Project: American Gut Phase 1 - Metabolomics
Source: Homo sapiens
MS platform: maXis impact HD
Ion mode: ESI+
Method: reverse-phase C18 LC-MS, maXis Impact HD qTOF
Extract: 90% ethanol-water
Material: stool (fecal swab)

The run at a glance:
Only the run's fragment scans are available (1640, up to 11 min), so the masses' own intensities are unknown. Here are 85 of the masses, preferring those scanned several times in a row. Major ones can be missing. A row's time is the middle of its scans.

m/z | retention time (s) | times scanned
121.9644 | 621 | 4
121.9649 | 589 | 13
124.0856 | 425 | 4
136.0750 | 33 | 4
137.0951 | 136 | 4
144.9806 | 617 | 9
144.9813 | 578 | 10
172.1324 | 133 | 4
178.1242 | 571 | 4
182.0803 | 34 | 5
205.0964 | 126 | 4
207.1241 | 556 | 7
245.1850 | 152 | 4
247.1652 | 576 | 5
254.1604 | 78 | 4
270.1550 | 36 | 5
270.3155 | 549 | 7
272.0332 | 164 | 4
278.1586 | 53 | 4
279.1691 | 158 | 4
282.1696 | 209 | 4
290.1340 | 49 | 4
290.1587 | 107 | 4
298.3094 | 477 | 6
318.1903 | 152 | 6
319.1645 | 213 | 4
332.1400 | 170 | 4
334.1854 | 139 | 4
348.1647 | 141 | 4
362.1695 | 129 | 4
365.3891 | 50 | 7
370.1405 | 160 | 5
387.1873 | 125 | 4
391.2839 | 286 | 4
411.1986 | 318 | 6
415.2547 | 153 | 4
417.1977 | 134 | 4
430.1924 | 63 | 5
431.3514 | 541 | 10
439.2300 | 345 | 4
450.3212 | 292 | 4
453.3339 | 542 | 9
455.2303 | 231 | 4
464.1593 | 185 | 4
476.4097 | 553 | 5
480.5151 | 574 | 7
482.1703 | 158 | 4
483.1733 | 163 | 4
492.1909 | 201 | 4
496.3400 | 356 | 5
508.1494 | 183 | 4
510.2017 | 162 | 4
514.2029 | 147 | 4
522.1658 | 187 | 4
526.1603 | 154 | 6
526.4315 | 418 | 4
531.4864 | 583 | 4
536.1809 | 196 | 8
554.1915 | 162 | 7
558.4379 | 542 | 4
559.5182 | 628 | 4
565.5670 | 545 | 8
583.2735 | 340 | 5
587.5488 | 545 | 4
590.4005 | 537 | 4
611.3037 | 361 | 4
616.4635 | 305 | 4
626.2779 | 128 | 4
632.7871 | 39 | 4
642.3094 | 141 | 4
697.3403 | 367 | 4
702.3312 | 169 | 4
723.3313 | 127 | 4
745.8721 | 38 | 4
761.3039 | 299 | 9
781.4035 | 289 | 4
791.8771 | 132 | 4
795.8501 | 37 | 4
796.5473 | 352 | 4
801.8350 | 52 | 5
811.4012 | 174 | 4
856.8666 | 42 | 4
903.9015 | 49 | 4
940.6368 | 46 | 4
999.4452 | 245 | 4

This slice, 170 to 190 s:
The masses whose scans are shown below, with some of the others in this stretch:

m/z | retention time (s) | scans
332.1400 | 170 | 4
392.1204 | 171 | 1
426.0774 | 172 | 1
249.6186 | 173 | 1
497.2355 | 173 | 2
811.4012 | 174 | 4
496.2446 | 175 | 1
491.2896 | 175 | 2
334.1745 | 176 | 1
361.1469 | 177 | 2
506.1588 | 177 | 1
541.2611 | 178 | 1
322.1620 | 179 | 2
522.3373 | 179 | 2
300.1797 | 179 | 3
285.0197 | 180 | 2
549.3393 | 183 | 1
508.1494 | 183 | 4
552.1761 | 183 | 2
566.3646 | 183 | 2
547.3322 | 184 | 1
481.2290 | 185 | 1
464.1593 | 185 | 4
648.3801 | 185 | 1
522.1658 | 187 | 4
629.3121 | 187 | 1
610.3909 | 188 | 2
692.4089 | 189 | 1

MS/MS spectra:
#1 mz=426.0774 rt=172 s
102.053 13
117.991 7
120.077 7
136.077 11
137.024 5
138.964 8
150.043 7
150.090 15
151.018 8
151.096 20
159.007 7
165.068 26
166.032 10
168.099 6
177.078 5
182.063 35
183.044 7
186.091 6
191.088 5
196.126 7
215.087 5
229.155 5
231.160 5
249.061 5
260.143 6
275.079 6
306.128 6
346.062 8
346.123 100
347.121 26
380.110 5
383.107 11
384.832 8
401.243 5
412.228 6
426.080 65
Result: Best ion formula, uncertain: C17H20N3O6S2+. A better scan would help confirm this.
Peak formulas, by exact mass:
  426.080: C17H20N3O6S2+ precursor
  347.121: C17H19N2O6+ (HNS2 lost)
  346.123: C17H20N3O3S+ (SO3 lost)
  306.128: C15H20N3O2S+ (C2O4S lost)
  215.087: C14H15S+
  191.088: C12H15S+
  186.091: C12H12NO+
  182.063: C9H12NOS+
  166.032: C8H8NOS+
  165.068: C5H13N2O2S+
  137.024: C7H5O3+
  120.077: C3H10N3O2+

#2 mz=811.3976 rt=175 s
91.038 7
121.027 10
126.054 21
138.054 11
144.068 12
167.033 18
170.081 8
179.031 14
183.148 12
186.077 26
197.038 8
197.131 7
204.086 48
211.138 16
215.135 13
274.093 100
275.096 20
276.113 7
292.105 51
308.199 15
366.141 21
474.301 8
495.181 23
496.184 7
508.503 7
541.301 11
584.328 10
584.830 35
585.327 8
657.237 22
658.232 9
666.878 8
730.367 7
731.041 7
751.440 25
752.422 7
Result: Low-mass fragments fit 170.081 C8H12NO3+, 91.038 C3H7O3+. No formula scored well. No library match.

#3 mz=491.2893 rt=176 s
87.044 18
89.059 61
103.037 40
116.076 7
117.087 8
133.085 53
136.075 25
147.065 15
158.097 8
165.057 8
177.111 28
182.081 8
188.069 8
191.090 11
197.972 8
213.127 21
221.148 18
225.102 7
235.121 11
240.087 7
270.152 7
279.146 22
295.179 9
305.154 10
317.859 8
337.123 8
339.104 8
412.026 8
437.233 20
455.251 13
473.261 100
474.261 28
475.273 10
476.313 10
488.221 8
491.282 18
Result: Precursor loses NH3 to 474.261. Low-mass fragments fit 158.097 C11H12N+, 89.059 C4H9O2+, 87.044 C4H7O2+. No formula scored well. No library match.

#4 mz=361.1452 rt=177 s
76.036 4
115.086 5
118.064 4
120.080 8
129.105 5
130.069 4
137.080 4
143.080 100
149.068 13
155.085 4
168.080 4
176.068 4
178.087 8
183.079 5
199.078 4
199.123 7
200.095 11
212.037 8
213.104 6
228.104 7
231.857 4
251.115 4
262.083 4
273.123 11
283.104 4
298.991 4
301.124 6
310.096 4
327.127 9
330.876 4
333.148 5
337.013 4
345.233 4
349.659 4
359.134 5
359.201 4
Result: Low-mass fragments fit 143.080 C6H11N2O2+, 120.080 C8H10N+. No formula scored well. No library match.

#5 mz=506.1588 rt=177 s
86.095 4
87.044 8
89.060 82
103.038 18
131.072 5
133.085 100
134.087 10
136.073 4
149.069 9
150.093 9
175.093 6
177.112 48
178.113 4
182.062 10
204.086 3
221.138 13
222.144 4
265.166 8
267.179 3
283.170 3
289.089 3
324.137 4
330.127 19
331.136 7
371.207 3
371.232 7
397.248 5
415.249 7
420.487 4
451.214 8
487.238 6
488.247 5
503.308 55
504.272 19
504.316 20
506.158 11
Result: Precursor loses C6H8O6 to 330.127. Low-mass fragments fit 103.038 C4H7O3+, 89.060 C4H9O2+, 87.044 C4H7O2+. No formula scored well. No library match.

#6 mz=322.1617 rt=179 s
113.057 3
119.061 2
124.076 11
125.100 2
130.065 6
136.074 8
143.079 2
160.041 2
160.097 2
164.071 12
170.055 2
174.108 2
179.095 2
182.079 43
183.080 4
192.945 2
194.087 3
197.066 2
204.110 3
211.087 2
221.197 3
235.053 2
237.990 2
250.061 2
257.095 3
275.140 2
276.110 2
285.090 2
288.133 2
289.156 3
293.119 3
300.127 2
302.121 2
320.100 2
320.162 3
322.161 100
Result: Likely formula C15H25NO5 ([M+Na]+, ion C15H25NNaO5+). Another ion of the same compound would help confirm this.
Peak formulas, by exact mass:
  322.161: C15H25NNaO5+ precursor
  182.079: C7H13NNaO3+ (C8H12O2 lost)
  164.071: C9H10NO2+
  160.097: C7H14NO3+ (C8H11NaO2 lost)
  136.074: C8H10NO+ (C7H15NaO4 lost)
  130.065: C9H8N+
  124.076: C7H10NO+ (C8H15NaO4 lost)
  113.057: C4H10NaO2+

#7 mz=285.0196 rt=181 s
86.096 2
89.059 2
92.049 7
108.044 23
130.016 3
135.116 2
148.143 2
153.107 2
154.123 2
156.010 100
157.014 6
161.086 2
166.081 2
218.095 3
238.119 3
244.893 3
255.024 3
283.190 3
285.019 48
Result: [M+H]+ of C10H9ClN4O2S; best candidate, uncertain: Sulfachloropyridazine, Nc1ccc(S(=O)(=O)Nc2ccc(Cl)nn2)cc1. Likely class: Benzene and substituted derivatives. A better scan would help confirm this.
Structure candidates for C10H9ClN4O2S [M+H]+, most likely first:
  Sulfachloropyridazine, Nc1ccc(S(=O)(=O)Nc2ccc(Cl)nn2)cc1: 0.52
  Sulfaclozine, Nc1ccc(S(=O)(=O)Nc2cncc(Cl)n2)cc1: 0.21
  none of these: 0.27
Peak formulas, by exact mass:
  285.019: C10H10ClN4O2S+ precursor
  156.010: C6H6NO2S+ (C4H4ClN3 lost)
  108.044: C6H6NO+ (C4H4ClN3OS lost)
  92.049: C6H6N+ (C4H4ClN3O2S lost)

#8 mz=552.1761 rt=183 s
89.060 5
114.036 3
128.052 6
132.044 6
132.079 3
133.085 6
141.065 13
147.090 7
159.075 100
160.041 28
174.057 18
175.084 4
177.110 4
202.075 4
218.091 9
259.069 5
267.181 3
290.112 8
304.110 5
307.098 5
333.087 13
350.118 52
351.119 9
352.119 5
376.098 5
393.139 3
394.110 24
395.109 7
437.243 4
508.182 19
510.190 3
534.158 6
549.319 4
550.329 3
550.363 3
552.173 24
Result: Low-mass fragments fit 141.065 C6H9N2O2+, 89.060 C4H9O2+. No formula scored well. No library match.

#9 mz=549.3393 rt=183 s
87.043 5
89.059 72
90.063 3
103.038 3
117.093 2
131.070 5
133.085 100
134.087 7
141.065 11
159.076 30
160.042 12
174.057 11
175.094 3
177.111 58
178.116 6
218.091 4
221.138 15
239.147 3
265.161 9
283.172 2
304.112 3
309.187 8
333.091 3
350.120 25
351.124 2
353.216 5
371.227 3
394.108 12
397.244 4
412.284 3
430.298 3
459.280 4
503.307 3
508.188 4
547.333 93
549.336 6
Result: Low-mass fragments fit 159.076 C6H11N2O3+, 141.065 C6H9N2O2+, 89.059 C4H9O2+, 87.043 C4H7O2+. No formula scored well. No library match.

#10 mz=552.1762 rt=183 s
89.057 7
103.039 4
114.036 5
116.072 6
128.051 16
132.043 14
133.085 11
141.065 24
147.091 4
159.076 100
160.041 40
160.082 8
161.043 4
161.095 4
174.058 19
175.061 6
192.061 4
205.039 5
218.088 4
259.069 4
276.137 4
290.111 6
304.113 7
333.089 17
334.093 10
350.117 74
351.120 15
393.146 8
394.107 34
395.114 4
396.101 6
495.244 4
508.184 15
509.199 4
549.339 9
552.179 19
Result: C21H24F2N9O7+ fits the precursor's mass; [M+H]+ of C21H23F2N9O7. Structure not assigned.
Peak formulas, by exact mass:
  552.179: C21H24F2N9O7+ precursor
  508.184: C20H24F2N9O5+ (CO2 lost)
  218.088: C6H12N5O4+
  160.041: C3H8F2NO4+
  159.076: C6H11N2O3+
  141.065: C6H9N2O2+
  114.036: C2H6F2NO2+

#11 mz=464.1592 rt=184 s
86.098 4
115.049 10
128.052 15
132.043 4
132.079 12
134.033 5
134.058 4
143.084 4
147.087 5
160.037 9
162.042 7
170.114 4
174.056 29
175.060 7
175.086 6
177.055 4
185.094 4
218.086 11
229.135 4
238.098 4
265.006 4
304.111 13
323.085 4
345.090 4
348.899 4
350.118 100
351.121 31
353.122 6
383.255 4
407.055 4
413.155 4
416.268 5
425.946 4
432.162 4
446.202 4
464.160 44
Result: Likely formula C20H25N5O6S ([M+H]+, ion C20H26N5O6S+). Likely class: Carboxylic acids and derivatives.
Structure candidates for C20H25N5O6S [M+H]+, most likely first:
  CC1(C)SC(CNC(=O)C(NC(=O)N2CCNC(=O)C2=O)c2ccccc2)NC1C(=O)O (in silico): 0.19
  none of these: 0.81
Peak formulas, by exact mass:
  464.160: C20H26N5O6S+ precursor
  353.122: C18H17N4O4+
  323.085: C18H15N2O2S+
  304.111: C15H18N3O2S+ (C5H8N2O4 lost)
  218.086: C12H14N2S+•
  177.055: C10H9O3+
  175.086: C10H11N2O+
  147.087: C4H11N4O2+
  128.052: C6H10NS+
  115.049: C4H7N2O2+

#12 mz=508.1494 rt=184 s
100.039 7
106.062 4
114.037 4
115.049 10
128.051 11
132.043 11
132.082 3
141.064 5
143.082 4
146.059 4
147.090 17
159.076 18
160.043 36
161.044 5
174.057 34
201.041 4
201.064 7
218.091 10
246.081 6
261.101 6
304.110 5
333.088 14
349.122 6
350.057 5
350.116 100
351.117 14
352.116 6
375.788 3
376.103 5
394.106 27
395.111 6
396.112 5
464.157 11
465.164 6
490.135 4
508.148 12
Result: Likely formula C21H25N5O8S ([M+H]+, ion C21H26N5O8S+).
Structure candidates for C21H25N5O8S [M+H]+, most likely first:
  CC1(C)SC(C(NC(=O)C(NC(=O)N2CCNC(=O)C2=O)c2ccccc2)C(=O)O)NC1C(=O)O (in silico): 0.13
  none of these: 0.87
Peak formulas, by exact mass:
  508.148: C21H26N5O8S+ precursor
  464.157: C20H26N5O6S+ (CO2 lost)
  394.106: C17H20N3O6S+ (C4H6N2O2 lost)
  350.116: C16H20N3O4S+ (C5H6N2O4 lost)
  304.110: C15H18N3O2S+
  160.043: C6H10NO2S+
  159.076: C6H11N2O3+
  147.090: C9H11N2+
  143.082: C6H11N2O2+
  132.043: C8H6NO+
  115.049: C4H7N2O2+
  114.037: C5H8NS+
  100.039: C4H6NO2+

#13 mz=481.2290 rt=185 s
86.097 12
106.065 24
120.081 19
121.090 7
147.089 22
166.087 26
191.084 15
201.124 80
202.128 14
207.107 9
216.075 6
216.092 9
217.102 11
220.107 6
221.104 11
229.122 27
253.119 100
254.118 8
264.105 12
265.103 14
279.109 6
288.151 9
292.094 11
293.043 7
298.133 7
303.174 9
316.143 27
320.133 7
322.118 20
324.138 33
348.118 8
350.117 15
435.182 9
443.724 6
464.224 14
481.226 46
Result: Low-mass fragments fit 120.081 C8H10N+, 106.065 C7H8N+, 86.097 C5H12N+. No formula scored well. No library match.

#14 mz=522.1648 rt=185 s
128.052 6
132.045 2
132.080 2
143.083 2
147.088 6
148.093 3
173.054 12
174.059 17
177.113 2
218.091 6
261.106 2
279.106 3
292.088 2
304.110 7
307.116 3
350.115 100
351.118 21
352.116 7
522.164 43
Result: Likely formula C22H27N5O8S ([M+H]+, ion C22H28N5O8S+). Likely class: Carboxylic acids and derivatives.
Structure candidates for C22H27N5O8S [M+H]+, most likely first:
  CC1(C)SC(CNC(=O)C(NC(=O)N2CCN(CC(=O)O)C(=O)C2=O)c2ccccc2)NC1C(=O)O (in silico): 0.19
  none of these: 0.81
Peak formulas, by exact mass:
  522.164: C22H28N5O8S+ precursor
  304.110: C15H18N3O2S+
  218.091: C11H12N3O2+
  174.059: C7H12NO2S+
  147.088: C4H11N4O2+
  128.052: C6H10NS+

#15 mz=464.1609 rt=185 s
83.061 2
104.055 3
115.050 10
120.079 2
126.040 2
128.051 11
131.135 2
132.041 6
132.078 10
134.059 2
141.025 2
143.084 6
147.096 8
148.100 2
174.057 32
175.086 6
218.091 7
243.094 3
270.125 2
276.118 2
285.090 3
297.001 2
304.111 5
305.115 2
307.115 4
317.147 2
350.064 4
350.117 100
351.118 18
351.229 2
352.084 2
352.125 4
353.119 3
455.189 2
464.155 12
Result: Likely formula C20H25N5O6S ([M+H]+, ion C20H26N5O6S+). Likely class: Carboxylic acids and derivatives.
Structure candidates for C20H25N5O6S [M+H]+, most likely first:
  CC1(C)SC(CNC(=O)C(NC(=O)N2CCNC(=O)C2=O)c2ccccc2)NC1C(=O)O (in silico): 0.19
  none of these: 0.81
Peak formulas, by exact mass:
  464.155: C20H26N5O6S+ precursor
  352.125: C14H18N5O6+ (C6H8S lost)
  350.117: C16H20N3O4S+ (C4H6N2O2 lost)
  304.111: C15H18N3O2S+ (C5H8N2O4 lost)
  218.091: C11H12N3O2+
  175.086: C10H11N2O+
  174.057: C7H12NO2S+
  115.050: C4H7N2O2+

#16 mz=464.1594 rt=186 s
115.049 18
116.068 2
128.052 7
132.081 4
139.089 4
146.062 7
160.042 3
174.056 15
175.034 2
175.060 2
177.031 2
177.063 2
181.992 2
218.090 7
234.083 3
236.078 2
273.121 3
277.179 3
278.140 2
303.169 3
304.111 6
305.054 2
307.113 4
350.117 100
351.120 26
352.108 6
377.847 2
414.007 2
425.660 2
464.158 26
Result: Likely formula C20H25N5O6S ([M+H]+, ion C20H26N5O6S+). Likely class: Carboxylic acids and derivatives.
Structure candidates for C20H25N5O6S [M+H]+, most likely first:
  CC1(C)SC(CNC(=O)C(NC(=O)N2CCNC(=O)C2=O)c2ccccc2)NC1C(=O)O (in silico): 0.19
  none of these: 0.81
Peak formulas, by exact mass:
  464.158: C20H26N5O6S+ precursor
  350.117: C16H20N3O4S+ (C4H6N2O2 lost)
  304.111: C15H18N3O2S+ (C5H8N2O4 lost)
  128.052: C6H10NS+
  115.049: C4H7N2O2+

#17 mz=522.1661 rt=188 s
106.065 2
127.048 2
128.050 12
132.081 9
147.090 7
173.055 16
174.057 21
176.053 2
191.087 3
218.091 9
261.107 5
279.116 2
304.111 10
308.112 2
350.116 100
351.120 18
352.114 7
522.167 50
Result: Likely formula C22H27N5O8S ([M+H]+, ion C22H28N5O8S+). Likely class: Carboxylic acids and derivatives.
Structure candidates for C22H27N5O8S [M+H]+, most likely first:
  CC1(C)SC(CNC(=O)C(NC(=O)N2CCN(CC(=O)O)C(=O)C2=O)c2ccccc2)NC1C(=O)O (in silico): 0.19
  none of these: 0.81
Peak formulas, by exact mass:
  522.167: C22H28N5O8S+ precursor
  352.114: C15H18N3O7+ (C7H10N2OS lost)
  350.116: C16H20N3O4S+ (C6H8N2O4 lost)
  304.111: C15H18N3O2S+
  261.107: C10H17N2O6+
  218.091: C11H12N3O2+
  174.057: C7H12NO2S+
  173.055: C6H9N2O4+
  132.081: C9H10N+

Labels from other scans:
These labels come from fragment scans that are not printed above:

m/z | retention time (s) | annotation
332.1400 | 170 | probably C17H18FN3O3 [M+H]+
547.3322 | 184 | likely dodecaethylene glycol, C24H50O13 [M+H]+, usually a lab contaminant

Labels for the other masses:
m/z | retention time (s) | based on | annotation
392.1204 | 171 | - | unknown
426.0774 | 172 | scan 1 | tentatively C17H20N3O6S2+
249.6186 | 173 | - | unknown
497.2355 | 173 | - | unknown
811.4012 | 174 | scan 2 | unknown
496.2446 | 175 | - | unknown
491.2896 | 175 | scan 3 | unknown
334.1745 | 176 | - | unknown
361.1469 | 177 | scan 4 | unknown
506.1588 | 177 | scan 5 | unknown
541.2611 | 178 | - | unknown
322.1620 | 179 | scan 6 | probably C15H25NO5 [M+Na]+
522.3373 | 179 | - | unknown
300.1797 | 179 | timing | probably [M+H]+ of the molecule that gives 322.1620 (C15H25NO5)
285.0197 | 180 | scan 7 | tentatively Sulfachloropyridazine, C10H9ClN4O2S [M+H]+, often an added standard
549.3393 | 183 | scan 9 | unknown
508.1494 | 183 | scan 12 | probably C21H25N5O8S [M+H]+
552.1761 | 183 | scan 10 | probably C21H23F2N9O7 [M+H]+
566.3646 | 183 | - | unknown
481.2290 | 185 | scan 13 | unknown
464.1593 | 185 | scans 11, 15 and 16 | probably C20H25N5O6S [M+H]+
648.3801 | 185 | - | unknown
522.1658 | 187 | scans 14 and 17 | probably C22H27N5O8S [M+H]+
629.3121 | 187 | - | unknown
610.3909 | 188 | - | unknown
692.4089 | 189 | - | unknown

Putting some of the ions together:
- At 179 s, 2 masses probably come from one molecule, C15H25NO5: 322.1620 [M+Na]+ and 300.1797 [M+H]+.